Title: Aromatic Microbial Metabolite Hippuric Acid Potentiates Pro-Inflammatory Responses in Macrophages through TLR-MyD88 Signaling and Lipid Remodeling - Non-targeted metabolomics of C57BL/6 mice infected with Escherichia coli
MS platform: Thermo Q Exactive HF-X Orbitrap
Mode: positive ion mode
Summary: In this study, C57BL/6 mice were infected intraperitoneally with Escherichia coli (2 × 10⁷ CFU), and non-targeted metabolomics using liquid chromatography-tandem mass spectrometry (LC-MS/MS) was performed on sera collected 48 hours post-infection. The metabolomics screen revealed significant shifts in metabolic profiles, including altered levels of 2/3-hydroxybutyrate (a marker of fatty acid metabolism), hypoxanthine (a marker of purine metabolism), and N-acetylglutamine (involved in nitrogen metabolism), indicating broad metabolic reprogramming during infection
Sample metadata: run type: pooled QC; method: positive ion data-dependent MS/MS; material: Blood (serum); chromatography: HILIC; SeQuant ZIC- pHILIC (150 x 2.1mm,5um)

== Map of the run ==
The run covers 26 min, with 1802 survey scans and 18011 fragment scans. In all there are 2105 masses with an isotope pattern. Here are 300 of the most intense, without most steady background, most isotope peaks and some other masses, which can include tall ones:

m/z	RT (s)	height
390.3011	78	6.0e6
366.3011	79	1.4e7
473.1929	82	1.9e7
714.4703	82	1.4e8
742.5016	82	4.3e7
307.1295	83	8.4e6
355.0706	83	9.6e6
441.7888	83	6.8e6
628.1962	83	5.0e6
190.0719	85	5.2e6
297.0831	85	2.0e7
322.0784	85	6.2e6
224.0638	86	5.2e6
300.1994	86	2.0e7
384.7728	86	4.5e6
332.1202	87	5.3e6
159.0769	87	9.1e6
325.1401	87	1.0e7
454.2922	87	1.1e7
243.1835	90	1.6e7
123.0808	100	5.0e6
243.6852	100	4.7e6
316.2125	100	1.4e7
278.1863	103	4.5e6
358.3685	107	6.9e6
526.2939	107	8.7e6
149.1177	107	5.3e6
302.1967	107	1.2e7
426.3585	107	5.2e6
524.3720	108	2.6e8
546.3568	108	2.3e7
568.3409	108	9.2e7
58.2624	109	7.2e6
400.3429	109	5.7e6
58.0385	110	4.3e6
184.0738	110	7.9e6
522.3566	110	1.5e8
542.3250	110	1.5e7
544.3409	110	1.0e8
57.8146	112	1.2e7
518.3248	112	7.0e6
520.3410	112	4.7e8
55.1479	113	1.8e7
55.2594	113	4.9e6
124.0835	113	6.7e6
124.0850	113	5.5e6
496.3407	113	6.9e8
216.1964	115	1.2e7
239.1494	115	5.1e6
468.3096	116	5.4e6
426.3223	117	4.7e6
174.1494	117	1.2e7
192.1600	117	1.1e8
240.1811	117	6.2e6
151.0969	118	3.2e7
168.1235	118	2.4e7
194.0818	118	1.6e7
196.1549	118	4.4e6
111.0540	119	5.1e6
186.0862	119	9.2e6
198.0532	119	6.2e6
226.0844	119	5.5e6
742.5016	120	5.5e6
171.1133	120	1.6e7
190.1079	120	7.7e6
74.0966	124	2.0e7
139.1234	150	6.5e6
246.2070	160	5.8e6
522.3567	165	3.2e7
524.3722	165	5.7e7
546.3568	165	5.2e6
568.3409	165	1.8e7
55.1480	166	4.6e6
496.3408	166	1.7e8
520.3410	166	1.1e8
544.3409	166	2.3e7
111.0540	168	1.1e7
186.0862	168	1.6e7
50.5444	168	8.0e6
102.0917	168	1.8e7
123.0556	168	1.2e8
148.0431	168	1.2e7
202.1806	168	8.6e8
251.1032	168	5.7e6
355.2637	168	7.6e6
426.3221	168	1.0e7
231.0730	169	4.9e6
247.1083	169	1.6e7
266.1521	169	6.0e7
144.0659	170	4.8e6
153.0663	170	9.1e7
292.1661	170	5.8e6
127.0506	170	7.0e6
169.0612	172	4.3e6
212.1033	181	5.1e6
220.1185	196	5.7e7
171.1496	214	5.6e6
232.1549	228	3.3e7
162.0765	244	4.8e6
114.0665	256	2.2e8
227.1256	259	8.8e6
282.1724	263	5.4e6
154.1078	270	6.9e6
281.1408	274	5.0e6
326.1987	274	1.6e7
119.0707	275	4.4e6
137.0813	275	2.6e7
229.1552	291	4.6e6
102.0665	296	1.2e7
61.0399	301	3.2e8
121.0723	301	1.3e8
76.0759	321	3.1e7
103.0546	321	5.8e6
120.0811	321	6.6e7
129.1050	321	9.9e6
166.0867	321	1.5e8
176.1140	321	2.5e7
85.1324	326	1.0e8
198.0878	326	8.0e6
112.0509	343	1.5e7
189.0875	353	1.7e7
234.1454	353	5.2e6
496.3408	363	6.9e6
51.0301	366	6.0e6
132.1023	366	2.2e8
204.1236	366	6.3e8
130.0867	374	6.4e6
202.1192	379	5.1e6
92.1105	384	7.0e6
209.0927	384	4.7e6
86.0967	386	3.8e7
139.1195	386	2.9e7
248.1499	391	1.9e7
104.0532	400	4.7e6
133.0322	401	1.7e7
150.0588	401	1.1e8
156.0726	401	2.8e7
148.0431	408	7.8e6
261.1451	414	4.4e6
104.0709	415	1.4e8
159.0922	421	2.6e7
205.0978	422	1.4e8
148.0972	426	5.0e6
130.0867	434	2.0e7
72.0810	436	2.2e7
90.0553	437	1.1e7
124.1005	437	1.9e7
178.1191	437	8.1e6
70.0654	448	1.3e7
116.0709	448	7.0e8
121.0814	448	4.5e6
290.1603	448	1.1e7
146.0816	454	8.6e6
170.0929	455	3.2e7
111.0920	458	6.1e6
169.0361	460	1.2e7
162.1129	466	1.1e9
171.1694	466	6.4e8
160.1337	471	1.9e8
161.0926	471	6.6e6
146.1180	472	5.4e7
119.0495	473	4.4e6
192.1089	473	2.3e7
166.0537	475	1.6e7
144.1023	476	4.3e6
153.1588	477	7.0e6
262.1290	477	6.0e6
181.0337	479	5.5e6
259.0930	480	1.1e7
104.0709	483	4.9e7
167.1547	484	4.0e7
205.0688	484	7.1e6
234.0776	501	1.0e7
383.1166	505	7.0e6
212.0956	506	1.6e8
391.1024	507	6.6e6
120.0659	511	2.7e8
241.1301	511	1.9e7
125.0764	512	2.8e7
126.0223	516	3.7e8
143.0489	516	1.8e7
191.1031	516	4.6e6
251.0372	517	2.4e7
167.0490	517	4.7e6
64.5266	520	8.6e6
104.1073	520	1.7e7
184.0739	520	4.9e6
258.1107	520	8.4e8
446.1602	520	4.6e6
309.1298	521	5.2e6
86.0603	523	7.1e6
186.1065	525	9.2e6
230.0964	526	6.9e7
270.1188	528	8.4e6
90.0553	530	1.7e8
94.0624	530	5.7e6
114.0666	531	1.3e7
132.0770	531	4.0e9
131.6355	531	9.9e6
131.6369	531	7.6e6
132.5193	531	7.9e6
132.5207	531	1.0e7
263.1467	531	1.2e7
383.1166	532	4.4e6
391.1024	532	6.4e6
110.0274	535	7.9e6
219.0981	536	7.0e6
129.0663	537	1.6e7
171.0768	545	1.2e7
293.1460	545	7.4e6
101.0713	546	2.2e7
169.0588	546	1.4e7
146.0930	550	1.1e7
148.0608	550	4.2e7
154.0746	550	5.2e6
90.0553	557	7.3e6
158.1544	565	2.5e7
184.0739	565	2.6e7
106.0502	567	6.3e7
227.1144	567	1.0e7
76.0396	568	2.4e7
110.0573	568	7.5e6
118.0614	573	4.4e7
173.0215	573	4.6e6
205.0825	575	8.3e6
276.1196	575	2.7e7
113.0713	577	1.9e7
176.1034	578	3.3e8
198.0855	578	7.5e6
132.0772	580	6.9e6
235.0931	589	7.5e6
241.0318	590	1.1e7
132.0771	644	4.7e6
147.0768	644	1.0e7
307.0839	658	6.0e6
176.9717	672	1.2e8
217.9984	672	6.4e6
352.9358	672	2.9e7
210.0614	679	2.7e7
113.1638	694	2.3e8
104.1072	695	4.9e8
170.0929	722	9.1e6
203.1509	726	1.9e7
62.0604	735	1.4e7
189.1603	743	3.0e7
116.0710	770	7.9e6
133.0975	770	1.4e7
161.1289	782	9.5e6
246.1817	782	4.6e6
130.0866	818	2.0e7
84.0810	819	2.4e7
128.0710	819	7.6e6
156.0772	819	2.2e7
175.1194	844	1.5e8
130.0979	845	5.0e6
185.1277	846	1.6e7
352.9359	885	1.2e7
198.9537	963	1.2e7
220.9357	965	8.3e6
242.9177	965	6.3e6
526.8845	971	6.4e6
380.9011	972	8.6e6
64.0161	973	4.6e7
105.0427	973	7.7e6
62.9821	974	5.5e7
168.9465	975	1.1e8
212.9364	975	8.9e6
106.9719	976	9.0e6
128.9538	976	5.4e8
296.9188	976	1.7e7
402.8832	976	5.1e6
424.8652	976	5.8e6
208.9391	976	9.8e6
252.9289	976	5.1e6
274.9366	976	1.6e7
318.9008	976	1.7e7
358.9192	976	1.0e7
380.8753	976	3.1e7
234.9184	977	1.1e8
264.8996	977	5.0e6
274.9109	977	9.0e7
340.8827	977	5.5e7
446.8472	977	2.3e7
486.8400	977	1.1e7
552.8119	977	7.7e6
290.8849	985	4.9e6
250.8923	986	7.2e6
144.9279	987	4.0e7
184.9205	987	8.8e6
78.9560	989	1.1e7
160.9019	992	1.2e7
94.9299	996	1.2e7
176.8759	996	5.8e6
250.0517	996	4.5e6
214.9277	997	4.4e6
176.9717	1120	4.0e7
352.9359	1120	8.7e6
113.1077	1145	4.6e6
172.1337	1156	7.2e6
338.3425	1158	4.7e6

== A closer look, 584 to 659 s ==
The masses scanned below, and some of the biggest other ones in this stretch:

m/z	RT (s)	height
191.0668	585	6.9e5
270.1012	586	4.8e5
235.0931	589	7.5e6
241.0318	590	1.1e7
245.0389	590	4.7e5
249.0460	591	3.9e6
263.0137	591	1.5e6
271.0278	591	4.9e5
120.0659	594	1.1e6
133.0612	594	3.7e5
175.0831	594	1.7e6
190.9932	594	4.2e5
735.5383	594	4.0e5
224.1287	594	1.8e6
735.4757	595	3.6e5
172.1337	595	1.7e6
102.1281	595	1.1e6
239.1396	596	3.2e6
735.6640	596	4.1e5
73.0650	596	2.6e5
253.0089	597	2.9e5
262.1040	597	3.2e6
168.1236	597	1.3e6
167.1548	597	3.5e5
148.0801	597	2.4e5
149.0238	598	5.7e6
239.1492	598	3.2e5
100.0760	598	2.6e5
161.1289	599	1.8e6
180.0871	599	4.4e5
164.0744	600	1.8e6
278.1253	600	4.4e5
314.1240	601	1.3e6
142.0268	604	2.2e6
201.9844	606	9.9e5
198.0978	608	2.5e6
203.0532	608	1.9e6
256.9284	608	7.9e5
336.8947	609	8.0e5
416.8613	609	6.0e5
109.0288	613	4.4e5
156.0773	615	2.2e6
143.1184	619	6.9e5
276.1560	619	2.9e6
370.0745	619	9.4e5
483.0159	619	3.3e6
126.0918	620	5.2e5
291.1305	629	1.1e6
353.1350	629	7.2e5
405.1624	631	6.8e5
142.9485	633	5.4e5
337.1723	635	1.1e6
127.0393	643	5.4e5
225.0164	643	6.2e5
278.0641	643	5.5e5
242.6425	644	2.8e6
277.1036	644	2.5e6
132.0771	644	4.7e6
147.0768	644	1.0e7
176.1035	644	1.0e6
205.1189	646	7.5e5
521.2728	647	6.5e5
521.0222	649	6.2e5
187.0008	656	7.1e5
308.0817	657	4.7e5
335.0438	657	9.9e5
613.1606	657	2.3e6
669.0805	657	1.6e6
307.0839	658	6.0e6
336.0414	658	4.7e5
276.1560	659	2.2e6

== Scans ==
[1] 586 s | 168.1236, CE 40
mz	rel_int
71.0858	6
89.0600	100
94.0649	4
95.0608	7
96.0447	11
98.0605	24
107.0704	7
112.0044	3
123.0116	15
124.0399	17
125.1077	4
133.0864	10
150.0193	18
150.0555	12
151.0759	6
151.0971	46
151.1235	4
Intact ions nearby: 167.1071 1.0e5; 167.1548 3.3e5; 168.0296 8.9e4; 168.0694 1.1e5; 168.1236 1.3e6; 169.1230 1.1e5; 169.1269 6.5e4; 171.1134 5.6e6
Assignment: Ion formula C6H18NO4+; adduct and structure open. Estimated probability 1.00.
Peaks: 71.0858 C5H11+; 89.0600 C4H9O2+; 107.0704 C4H11O3+ loss of C2H7NO; 133.0864 C6H13O3+ loss of H2O + NH3; 151.0971 C6H15O4+ loss of NH3

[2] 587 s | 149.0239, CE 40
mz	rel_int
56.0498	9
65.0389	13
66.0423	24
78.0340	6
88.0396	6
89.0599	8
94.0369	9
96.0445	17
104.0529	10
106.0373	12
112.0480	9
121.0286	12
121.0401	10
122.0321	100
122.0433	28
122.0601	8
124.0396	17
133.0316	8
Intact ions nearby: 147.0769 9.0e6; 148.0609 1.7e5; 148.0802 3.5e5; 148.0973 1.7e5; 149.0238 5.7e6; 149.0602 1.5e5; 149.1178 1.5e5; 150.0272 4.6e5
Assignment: Best ion formula, uncertain: C8H5O3+. Much of the strong signal is not assigned to this ion.

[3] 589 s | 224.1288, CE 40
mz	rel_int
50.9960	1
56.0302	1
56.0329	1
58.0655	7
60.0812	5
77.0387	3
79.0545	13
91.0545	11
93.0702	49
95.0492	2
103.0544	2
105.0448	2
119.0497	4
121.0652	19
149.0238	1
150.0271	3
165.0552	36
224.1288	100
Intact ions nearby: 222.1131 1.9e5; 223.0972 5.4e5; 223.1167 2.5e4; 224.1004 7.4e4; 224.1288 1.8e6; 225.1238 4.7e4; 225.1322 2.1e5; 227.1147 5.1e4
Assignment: Ion formula C12H18NO3+; adduct and structure open. Estimated probability 1.00.
Structure candidates for C12H18NO3 [M]+, most likely first: 10% tyrosine betaine, C[N+](C)(C)C(Cc1ccc(O)cc1)C(=O)O; 5% C[N+](C)(C)CC(OC(=O)O)c1ccccc1 (in silico); 85% none of these
Peaks: 58.0655 C3H8N+; 60.0812 C3H10N+; 77.0387 C6H5+; 79.0545 C6H7+; 91.0545 C7H7+; 93.0702 C7H9+; 95.0492 C6H7O+; 103.0544 C8H7+; 119.0497 C8H7O+; 121.0652 C8H9O+; 165.0552 C9H9O3+ loss of C3H9N; 224.1288 C12H18NO3+ precursor

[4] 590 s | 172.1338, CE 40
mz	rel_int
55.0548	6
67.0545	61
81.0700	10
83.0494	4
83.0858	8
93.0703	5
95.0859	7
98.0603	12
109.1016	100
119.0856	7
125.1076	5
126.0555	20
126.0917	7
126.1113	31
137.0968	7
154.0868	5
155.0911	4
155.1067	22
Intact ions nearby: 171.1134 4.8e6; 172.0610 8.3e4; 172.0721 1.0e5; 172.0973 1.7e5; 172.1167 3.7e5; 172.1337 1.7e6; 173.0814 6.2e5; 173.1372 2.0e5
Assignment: Ion formula C9H18NO2+; adduct and structure open. Estimated probability 1.00.
Peaks: 55.0548 C4H7+; 67.0545 C5H7+; 81.0700 C6H9+ loss of C3H9NO2; 83.0494 C5H7O+ loss of C4H11NO; 83.0858 C6H11+ loss of C3H7NO2; 93.0703 C7H9+; 95.0859 C7H11+ loss of C2H7NO2; 109.1016 C8H13+ loss of CH5NO2; 119.0856 C9H11+ loss of 2 H2O + NH3; 137.0968 C9H13O+ loss of H2O + NH3; 155.1067 C9H15O2+ loss of NH3

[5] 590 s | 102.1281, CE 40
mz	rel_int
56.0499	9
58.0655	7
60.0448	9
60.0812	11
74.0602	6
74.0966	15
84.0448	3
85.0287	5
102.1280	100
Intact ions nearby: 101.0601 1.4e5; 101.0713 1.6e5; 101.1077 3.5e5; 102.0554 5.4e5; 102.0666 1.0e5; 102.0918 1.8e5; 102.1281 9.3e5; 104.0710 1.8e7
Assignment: Ion formula C6H16N+; adduct and structure open. Estimated probability 0.99.
Peaks: 58.0655 C3H8N+ loss of C3H8; 60.0812 C3H10N+ loss of C3H6; 74.0966 C4H12N+ loss of C2H4; 102.1280 C6H16N+ precursor

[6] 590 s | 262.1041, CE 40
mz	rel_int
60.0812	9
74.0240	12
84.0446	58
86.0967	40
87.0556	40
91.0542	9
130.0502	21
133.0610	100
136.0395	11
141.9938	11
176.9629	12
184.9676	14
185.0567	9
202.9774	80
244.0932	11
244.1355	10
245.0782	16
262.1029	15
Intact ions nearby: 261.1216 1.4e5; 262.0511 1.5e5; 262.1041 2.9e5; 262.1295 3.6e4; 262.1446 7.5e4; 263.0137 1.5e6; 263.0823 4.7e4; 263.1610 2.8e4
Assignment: [M+H]+ of C9H15N3O6; best candidate, uncertain: gamma-Glutamylasparagine, NC(=O)CC(NC(=O)CCC(N)C(=O)O)C(=O)O. Estimated probability 0.53.
Structure candidates for C9H15N3O6 [M+H]+, most likely first: 53% gamma-Glutamylasparagine, NC(=O)CC(NC(=O)CCC(N)C(=O)O)C(=O)O; 47% none of these
Peaks: 60.0812 C3H10N+; 74.0240 C2H4NO2+; 84.0446 C4H6NO+; 86.0967 C5H12N+; 87.0556 C3H7N2O+; 91.0542 C7H7+; 130.0502 C5H8NO3+; 133.0610 C4H9N2O3+; 136.0395 C7H6NO2+; 185.0567 C7H9N2O4+ loss of C2H7NO2; 244.0932 C9H14N3O5+ loss of H2O; 245.0782 C9H13N2O6+ loss of NH3; 262.1029 C9H16N3O6+ precursor

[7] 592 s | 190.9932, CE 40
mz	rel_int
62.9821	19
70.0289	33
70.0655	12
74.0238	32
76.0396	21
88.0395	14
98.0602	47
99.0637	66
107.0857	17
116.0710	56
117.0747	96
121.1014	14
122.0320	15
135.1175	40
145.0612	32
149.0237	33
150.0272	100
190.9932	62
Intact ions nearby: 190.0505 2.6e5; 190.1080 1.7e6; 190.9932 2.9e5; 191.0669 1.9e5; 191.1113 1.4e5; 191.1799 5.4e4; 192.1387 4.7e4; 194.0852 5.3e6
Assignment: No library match. Formula: undetermined. The spectrum may be mixed.

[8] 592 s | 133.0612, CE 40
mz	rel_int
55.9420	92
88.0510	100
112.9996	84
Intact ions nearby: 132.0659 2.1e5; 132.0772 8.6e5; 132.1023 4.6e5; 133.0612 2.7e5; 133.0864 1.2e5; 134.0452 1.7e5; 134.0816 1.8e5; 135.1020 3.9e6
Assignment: Best ion formula, uncertain: C4H9N2O3+. The spectrum may be mixed.

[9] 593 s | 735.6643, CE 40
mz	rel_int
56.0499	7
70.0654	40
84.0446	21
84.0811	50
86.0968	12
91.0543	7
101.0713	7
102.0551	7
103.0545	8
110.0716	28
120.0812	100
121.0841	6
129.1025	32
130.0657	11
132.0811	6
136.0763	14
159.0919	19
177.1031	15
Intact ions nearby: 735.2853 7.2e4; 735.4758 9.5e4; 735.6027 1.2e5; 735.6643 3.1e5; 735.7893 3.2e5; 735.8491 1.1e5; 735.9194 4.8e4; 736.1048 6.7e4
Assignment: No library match. Ranked ion formulas (unconfirmed): C46H83N6O+, score 0.09. Low-mass fragments fit 159.0919 C10H11N2+, 136.0763 C8H10NO+, 132.0811 C9H10N+, 130.0657 C9H8N+, 129.1025 C6H13N2O+, 120.0812 C8H10N+, 110.0716 C5H8N3+, 103.0545 C8H7+, 102.0551 C4H8NO2+, 101.0713 C4H9N2O+, 91.0543 C7H7+, 86.0968 C5H12N+, 84.0811 C5H10N+, 84.0446 C4H6NO+, 70.0654 C4H8N+, 56.0499 C3H6N+. The spectrum may be mixed.

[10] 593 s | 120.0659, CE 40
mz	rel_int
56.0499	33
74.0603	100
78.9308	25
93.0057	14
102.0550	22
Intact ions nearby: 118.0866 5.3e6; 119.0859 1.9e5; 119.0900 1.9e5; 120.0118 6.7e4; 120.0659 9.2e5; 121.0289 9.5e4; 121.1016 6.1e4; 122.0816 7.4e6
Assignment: Likely formula C4H9NO3 ([M+H]+, ion C4H10NO3+). Estimated probability 0.99. Class: Carboxylic acids and derivatives.
Structure candidates for C4H9NO3 [M+H]+, most likely first: 17% threonine, CC(O)C(N)C(=O)O; 16% Homoserine, NC(CCO)C(=O)O; 5% O=C(O)CNCCO; 62% none of these
Peaks: 56.0499 C3H6N+ loss of CH2O2 + H2O; 74.0603 C3H8NO+ loss of CH2O2; 102.0550 C4H8NO2+ loss of H2O

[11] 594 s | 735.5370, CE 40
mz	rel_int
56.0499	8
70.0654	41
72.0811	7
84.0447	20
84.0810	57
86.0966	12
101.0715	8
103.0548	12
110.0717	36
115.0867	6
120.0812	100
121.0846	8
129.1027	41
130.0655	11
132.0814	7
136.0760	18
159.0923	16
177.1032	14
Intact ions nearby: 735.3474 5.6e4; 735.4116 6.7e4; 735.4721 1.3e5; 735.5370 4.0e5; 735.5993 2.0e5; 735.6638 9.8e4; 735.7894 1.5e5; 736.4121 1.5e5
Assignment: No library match. Formula: undetermined. Low-mass fragments fit 159.0923 C10H11N2+, 136.0760 C8H10NO+, 132.0814 C9H10N+, 130.0655 C9H8N+, 129.1027 C6H13N2O+, 120.0812 C8H10N+, 115.0867 C5H11N2O+, 110.0717 C5H8N3+, 103.0548 C8H7+, 101.0715 C4H9N2O+, 86.0966 C5H12N+, 84.0810 C5H10N+, 84.0447 C4H6NO+, 72.0811 C4H10N+, 70.0654 C4H8N+, 56.0499 C3H6N+. The spectrum may be mixed.

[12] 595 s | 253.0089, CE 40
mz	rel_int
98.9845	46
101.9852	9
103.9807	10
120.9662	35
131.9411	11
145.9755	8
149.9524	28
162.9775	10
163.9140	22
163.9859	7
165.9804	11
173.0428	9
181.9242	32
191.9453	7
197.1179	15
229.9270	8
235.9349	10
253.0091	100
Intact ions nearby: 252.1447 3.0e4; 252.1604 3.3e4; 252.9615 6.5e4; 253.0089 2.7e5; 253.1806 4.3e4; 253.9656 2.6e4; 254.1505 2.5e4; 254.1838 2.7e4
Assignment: Best ion formula, uncertain: C5H11NaO8P+.

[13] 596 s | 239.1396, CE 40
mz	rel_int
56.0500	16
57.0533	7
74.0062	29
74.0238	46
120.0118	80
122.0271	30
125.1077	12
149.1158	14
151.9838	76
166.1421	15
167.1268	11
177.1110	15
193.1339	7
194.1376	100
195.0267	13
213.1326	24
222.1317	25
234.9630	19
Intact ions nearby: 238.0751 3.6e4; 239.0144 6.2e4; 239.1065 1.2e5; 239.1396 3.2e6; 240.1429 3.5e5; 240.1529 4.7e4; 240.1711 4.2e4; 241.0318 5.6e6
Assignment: Best ion formula, uncertain: C12H19N2O3+. The call may need more than this one scan. Much of the strong signal is not assigned to this ion.

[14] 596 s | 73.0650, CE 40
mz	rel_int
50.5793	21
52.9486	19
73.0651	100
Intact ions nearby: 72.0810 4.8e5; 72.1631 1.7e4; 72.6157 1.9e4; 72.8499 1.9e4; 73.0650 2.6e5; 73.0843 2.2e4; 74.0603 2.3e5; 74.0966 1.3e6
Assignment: Ion formula C4H9O+; adduct and structure open. May be an in-source fragment.

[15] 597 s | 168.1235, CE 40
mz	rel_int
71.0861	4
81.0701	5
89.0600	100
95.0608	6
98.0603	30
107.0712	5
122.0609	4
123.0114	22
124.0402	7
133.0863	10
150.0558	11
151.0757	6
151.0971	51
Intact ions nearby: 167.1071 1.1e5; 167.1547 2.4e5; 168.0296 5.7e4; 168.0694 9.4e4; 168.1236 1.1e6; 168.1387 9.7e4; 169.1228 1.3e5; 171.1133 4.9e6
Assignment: Ion formula C6H18NO4+; adduct and structure open. Estimated probability 1.00.
Peaks: 71.0861 C5H11+; 89.0600 C4H9O2+; 107.0712 C4H11O3+ loss of C2H7NO; 133.0863 C6H13O3+ loss of H2O + NH3; 151.0971 C6H15O4+ loss of NH3

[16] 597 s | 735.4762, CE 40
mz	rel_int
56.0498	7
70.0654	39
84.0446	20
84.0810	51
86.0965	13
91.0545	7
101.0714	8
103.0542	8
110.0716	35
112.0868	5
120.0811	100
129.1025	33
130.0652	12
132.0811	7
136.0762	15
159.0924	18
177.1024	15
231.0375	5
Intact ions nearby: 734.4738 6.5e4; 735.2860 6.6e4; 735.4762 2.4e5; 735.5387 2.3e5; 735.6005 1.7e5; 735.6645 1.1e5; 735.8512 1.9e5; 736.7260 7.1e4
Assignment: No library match. Formula: undetermined. Low-mass fragments fit 159.0924 C10H11N2+, 136.0762 C8H10NO+, 132.0811 C9H10N+, 130.0652 C9H8N+, 129.1025 C6H13N2O+, 120.0811 C8H10N+, 112.0868 C5H10N3+, 110.0716 C5H8N3+, 103.0542 C8H7+, 101.0714 C4H9N2O+, 91.0545 C7H7+, 86.0965 C5H12N+, 84.0810 C5H10N+, 84.0446 C4H6NO+, 70.0654 C4H8N+, 56.0498 C3H6N+. The spectrum may be mixed.

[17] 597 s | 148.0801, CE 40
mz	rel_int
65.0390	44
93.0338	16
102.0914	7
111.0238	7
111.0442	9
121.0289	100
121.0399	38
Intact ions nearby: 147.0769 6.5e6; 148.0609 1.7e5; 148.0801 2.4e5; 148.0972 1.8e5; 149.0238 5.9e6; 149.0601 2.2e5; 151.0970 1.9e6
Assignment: Ion formula C5H11N2O3+; adduct and structure open. The selected precursor is its M+1 isotope peak. The spectrum may be mixed.

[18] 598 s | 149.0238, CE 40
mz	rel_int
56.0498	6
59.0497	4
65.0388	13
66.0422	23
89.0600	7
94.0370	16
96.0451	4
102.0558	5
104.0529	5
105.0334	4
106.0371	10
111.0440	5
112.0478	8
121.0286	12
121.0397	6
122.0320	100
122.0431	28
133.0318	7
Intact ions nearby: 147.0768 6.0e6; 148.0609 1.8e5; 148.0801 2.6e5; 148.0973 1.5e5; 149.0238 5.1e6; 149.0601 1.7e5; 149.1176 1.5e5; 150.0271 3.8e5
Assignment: Best ion formula, uncertain: C8H5O3+. Much of the strong signal is not assigned to this ion.

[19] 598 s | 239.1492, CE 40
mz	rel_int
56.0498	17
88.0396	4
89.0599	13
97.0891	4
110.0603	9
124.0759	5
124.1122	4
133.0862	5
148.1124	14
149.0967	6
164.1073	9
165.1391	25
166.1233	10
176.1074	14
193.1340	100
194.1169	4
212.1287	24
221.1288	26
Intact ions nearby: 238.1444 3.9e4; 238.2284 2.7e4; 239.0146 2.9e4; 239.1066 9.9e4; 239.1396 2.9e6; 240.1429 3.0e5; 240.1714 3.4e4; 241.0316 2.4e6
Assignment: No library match. Formula: undetermined. Low-mass fragments fit 166.1233 C10H16NO+, 165.1391 C10H17N2+, 164.1073 C10H14NO+, 133.0862 C6H13O3+, 110.0603 C6H8NO+, 89.0599 C4H9O2+, 56.0498 C3H6N+. The spectrum may be mixed.

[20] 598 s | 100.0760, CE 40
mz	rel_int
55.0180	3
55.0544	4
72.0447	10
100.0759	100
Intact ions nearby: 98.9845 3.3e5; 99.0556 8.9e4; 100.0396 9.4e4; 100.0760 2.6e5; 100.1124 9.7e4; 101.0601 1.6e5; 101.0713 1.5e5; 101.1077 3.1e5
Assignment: Likely formula C5H9NO ([M+H]+, ion C5H10NO+). Estimated probability 0.78.
Structure candidates for C5H9NO [M+H]+, most likely first: 41% Butyl isocyanate, CCCCN=C=O; 5% 4-ethyl-4,5-dihydro-1,3-oxazole, CCC1COC=N1; 54% none of these
Peaks: 55.0180 C3H3O+ loss of C2H7N; 55.0544 C4H7+ loss of CH3NO; 72.0447 C3H6NO+ loss of C2H4; 100.0759 C5H10NO+ precursor

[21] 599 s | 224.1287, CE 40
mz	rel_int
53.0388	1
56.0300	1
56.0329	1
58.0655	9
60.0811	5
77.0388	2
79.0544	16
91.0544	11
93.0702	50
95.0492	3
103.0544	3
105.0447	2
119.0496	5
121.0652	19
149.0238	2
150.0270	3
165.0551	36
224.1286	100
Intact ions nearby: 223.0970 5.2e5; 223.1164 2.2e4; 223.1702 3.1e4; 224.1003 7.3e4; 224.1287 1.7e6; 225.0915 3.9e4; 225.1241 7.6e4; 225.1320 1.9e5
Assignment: Ion formula C12H18NO3+; adduct and structure open. Estimated probability 1.00.
Structure candidates for C12H18NO3 [M]+, most likely first: 10% tyrosine betaine, C[N+](C)(C)C(Cc1ccc(O)cc1)C(=O)O; 5% C[N+](C)(C)CC(OC(=O)O)c1ccccc1 (in silico); 85% none of these
Peaks: 58.0655 C3H8N+; 60.0811 C3H10N+; 79.0544 C6H7+; 91.0544 C7H7+; 93.0702 C7H9+; 95.0492 C6H7O+; 103.0544 C8H7+; 119.0496 C8H7O+; 121.0652 C8H9O+; 165.0551 C9H9O3+ loss of C3H9N; 224.1286 C12H18NO3+ precursor

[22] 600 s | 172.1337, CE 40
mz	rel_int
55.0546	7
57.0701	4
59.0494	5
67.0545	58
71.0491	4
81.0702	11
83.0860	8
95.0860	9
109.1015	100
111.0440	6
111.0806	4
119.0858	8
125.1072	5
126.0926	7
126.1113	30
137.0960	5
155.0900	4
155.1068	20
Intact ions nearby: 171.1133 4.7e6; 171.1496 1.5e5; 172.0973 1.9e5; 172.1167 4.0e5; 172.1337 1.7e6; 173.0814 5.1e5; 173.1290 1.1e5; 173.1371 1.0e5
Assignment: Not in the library, but it fragments like FA 9:2 offset by +17.0265 = +H3N. (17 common, 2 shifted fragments) That gives C9H18NO2+. Treat the relationship as a lead only.
Peaks: 55.0546 C4H7+; 57.0701 C4H9+; 59.0494 C3H7O+; 67.0545 C5H7+; 71.0491 C4H7O+; 81.0702 C6H9+ loss of C3H9NO2; 83.0860 C6H11+ loss of C3H7NO2; 95.0860 C7H11+ loss of C2H7NO2; 109.1015 C8H13+ loss of CH5NO2; 111.0806 C7H11O+ loss of C2H7NO; 119.0858 C9H11+ loss of 2 H2O + NH3; 126.0926 C7H12NO+ loss of C2H6O; 137.0960 C9H13O+ loss of H2O + NH3; 155.1068 C9H15O2+ loss of NH3

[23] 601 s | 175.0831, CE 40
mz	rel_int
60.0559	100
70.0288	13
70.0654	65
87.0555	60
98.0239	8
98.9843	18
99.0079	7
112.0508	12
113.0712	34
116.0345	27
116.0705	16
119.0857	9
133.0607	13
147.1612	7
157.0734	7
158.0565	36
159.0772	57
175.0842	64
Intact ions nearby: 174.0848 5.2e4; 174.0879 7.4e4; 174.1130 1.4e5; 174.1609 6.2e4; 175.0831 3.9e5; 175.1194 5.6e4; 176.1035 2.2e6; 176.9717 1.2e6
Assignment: Likely formula C5H10N4O3 ([M+H]+, ion C5H11N4O3+). Estimated probability 0.85.
Peaks: 70.0288 C3H4NO+; 70.0654 C4H8N+; 87.0555 C3H7N2O+ loss of C2H4N2O2; 98.0239 C4H4NO2+ loss of CH7N3O; 112.0508 C4H6N3O+ loss of CH5NO2; 116.0345 C4H6NO3+ loss of CH5N3; 133.0607 C4H9N2O3+ loss of CH2N2; 157.0734 C5H9N4O2+ loss of H2O; 158.0565 C5H8N3O3+ loss of NH3; 175.0842 C5H11N4O3+ precursor

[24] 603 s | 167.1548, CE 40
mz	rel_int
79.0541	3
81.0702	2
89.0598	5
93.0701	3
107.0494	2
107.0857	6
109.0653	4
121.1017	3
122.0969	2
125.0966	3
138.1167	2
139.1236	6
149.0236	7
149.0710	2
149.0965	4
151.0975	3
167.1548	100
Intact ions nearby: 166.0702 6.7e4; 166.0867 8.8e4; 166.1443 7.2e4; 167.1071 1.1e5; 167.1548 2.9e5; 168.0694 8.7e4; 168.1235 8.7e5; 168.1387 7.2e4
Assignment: Ion formula C10H19N2+; adduct and structure open.

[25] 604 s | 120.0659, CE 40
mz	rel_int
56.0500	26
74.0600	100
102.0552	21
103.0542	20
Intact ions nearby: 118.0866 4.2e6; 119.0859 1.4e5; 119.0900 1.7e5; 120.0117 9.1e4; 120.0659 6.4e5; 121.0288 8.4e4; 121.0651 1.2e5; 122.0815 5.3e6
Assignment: Likely formula C4H9NO3 ([M+H]+, ion C4H10NO3+). Estimated probability 0.99.
Structure candidates for C4H9NO3 [M+H]+, most likely first: 16% threonine, CC(O)C(N)C(=O)O; 84% none of these
Peaks: 56.0500 C3H6N+ loss of CH2O2 + H2O; 74.0600 C3H8NO+ loss of CH2O2; 102.0552 C4H8NO2+ loss of H2O

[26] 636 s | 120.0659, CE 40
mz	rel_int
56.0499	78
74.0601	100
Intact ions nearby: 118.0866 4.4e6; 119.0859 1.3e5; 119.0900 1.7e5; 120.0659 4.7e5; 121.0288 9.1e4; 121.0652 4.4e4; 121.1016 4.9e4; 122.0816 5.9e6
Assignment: Likely formula C4H9NO3 ([M+H]+, ion C4H10NO3+). Estimated probability 0.95.
Structure candidates for C4H9NO3 [M+H]+, most likely first: 16% threonine, CC(O)C(N)C(=O)O; 10% 2-(ethylamino)-2-hydroxyacetic acid, CCNC(O)C(=O)O; 8% ethyl 2-amino-2-hydroxyacetate, CCOC(=O)C(N)O; 5% 2-amino-2-hydroxybutanoic acid, CCC(N)(O)C(=O)O; 61% none of these
Peaks: 56.0499 C3H6N+ loss of CH2O2 + H2O; 74.0601 C3H8NO+ loss of CH2O2

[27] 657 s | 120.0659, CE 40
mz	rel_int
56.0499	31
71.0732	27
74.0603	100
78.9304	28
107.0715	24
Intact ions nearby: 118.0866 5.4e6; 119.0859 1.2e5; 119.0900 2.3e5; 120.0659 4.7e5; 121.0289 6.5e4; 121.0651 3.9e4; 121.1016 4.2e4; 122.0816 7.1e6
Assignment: Likely formula C4H9NO3 ([M+H]+, ion C4H10NO3+). Estimated probability 0.83.
Structure candidates for C4H9NO3 [M+H]+, most likely first: 30% Homoserine, NC(CCO)C(=O)O; 6% threonine, CC(O)C(N)C(=O)O; 4% 2-(dimethylamino)-2-hydroxyacetic acid, CN(C)C(O)C(=O)O; 60% none of these
Peaks: 56.0499 C3H6N+ loss of CH2O2 + H2O; 74.0603 C3H8NO+ loss of CH2O2

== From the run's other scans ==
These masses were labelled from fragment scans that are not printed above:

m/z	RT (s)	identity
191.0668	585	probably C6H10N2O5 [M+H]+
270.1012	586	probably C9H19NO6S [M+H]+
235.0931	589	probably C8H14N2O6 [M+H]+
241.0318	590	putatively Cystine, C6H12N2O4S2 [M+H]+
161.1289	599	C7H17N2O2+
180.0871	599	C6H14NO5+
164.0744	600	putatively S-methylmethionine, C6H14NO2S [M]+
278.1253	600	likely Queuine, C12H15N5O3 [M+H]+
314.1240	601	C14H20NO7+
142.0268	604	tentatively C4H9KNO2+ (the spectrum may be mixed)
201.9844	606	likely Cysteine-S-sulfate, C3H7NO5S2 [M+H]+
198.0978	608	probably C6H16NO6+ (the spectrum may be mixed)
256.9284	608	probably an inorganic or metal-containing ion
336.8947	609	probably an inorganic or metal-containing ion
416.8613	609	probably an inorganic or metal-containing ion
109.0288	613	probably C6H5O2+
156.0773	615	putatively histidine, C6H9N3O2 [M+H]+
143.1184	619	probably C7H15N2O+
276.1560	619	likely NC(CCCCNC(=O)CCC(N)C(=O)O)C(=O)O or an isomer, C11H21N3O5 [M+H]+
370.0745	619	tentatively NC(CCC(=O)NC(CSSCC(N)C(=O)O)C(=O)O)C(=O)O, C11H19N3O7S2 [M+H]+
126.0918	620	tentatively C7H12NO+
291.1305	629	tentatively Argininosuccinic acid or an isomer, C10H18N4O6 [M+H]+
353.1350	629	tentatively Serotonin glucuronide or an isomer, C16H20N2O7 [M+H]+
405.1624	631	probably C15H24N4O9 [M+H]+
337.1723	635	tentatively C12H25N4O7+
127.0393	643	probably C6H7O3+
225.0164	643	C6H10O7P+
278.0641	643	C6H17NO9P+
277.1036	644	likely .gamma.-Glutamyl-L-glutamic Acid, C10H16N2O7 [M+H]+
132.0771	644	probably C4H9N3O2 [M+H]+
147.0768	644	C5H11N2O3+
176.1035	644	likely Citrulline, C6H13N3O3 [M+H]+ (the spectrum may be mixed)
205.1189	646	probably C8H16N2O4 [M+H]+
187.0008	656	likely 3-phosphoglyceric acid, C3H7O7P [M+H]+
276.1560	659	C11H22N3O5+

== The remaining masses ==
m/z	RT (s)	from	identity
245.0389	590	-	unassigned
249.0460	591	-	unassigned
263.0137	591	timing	probably [M+Na]+ of the molecule that gives 241.0318 (putatively Cystine)
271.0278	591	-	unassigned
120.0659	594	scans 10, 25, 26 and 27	probably C4H9NO3 [M+H]+
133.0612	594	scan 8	tentatively C4H9N2O3+ (the spectrum may be mixed)
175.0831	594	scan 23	probably C5H10N4O3 [M+H]+
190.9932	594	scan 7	unassigned
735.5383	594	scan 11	unassigned
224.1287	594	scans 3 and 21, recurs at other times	C12H18NO3+ (perhaps background, or a peak's tail)
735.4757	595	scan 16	unassigned
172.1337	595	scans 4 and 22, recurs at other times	C9H18NO2+ (perhaps background, or a peak's tail)
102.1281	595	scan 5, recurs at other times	C6H16N+ (perhaps background, or a peak's tail)
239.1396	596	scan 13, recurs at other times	tentatively C12H19N2O3+ (the spectrum may be mixed) (perhaps background, or a peak's tail)
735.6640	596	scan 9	unassigned
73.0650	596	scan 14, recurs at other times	probably C4H9O+ (perhaps background, or a peak's tail)
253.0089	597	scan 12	tentatively C5H11NaO8P+
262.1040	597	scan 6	tentatively gamma-Glutamylasparagine, C9H15N3O6 [M+H]+
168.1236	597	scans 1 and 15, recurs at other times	C6H18NO4+ (perhaps background, or a peak's tail)
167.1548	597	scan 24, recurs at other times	probably C10H19N2+ (perhaps background, or a peak's tail)
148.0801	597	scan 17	perhaps an isotope peak of C5H11N2O3+
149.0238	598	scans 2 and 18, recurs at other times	tentatively C8H5O3+ (the spectrum may be mixed) (perhaps background, or a peak's tail)
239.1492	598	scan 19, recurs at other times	unassigned (perhaps background, or a peak's tail)
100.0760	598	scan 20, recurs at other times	probably C5H9NO [M+H]+ (perhaps background, or a peak's tail)
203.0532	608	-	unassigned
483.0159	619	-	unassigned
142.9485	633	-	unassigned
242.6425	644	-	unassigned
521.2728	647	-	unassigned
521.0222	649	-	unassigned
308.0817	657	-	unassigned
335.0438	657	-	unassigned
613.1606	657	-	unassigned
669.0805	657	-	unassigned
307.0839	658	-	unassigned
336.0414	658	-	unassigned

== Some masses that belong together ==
- At 590 s, 2 masses probably come from one molecule, putatively Cystine (C6H12N2O4S2): 241.0318 [M+H]+ and 263.0137 [M+Na]+.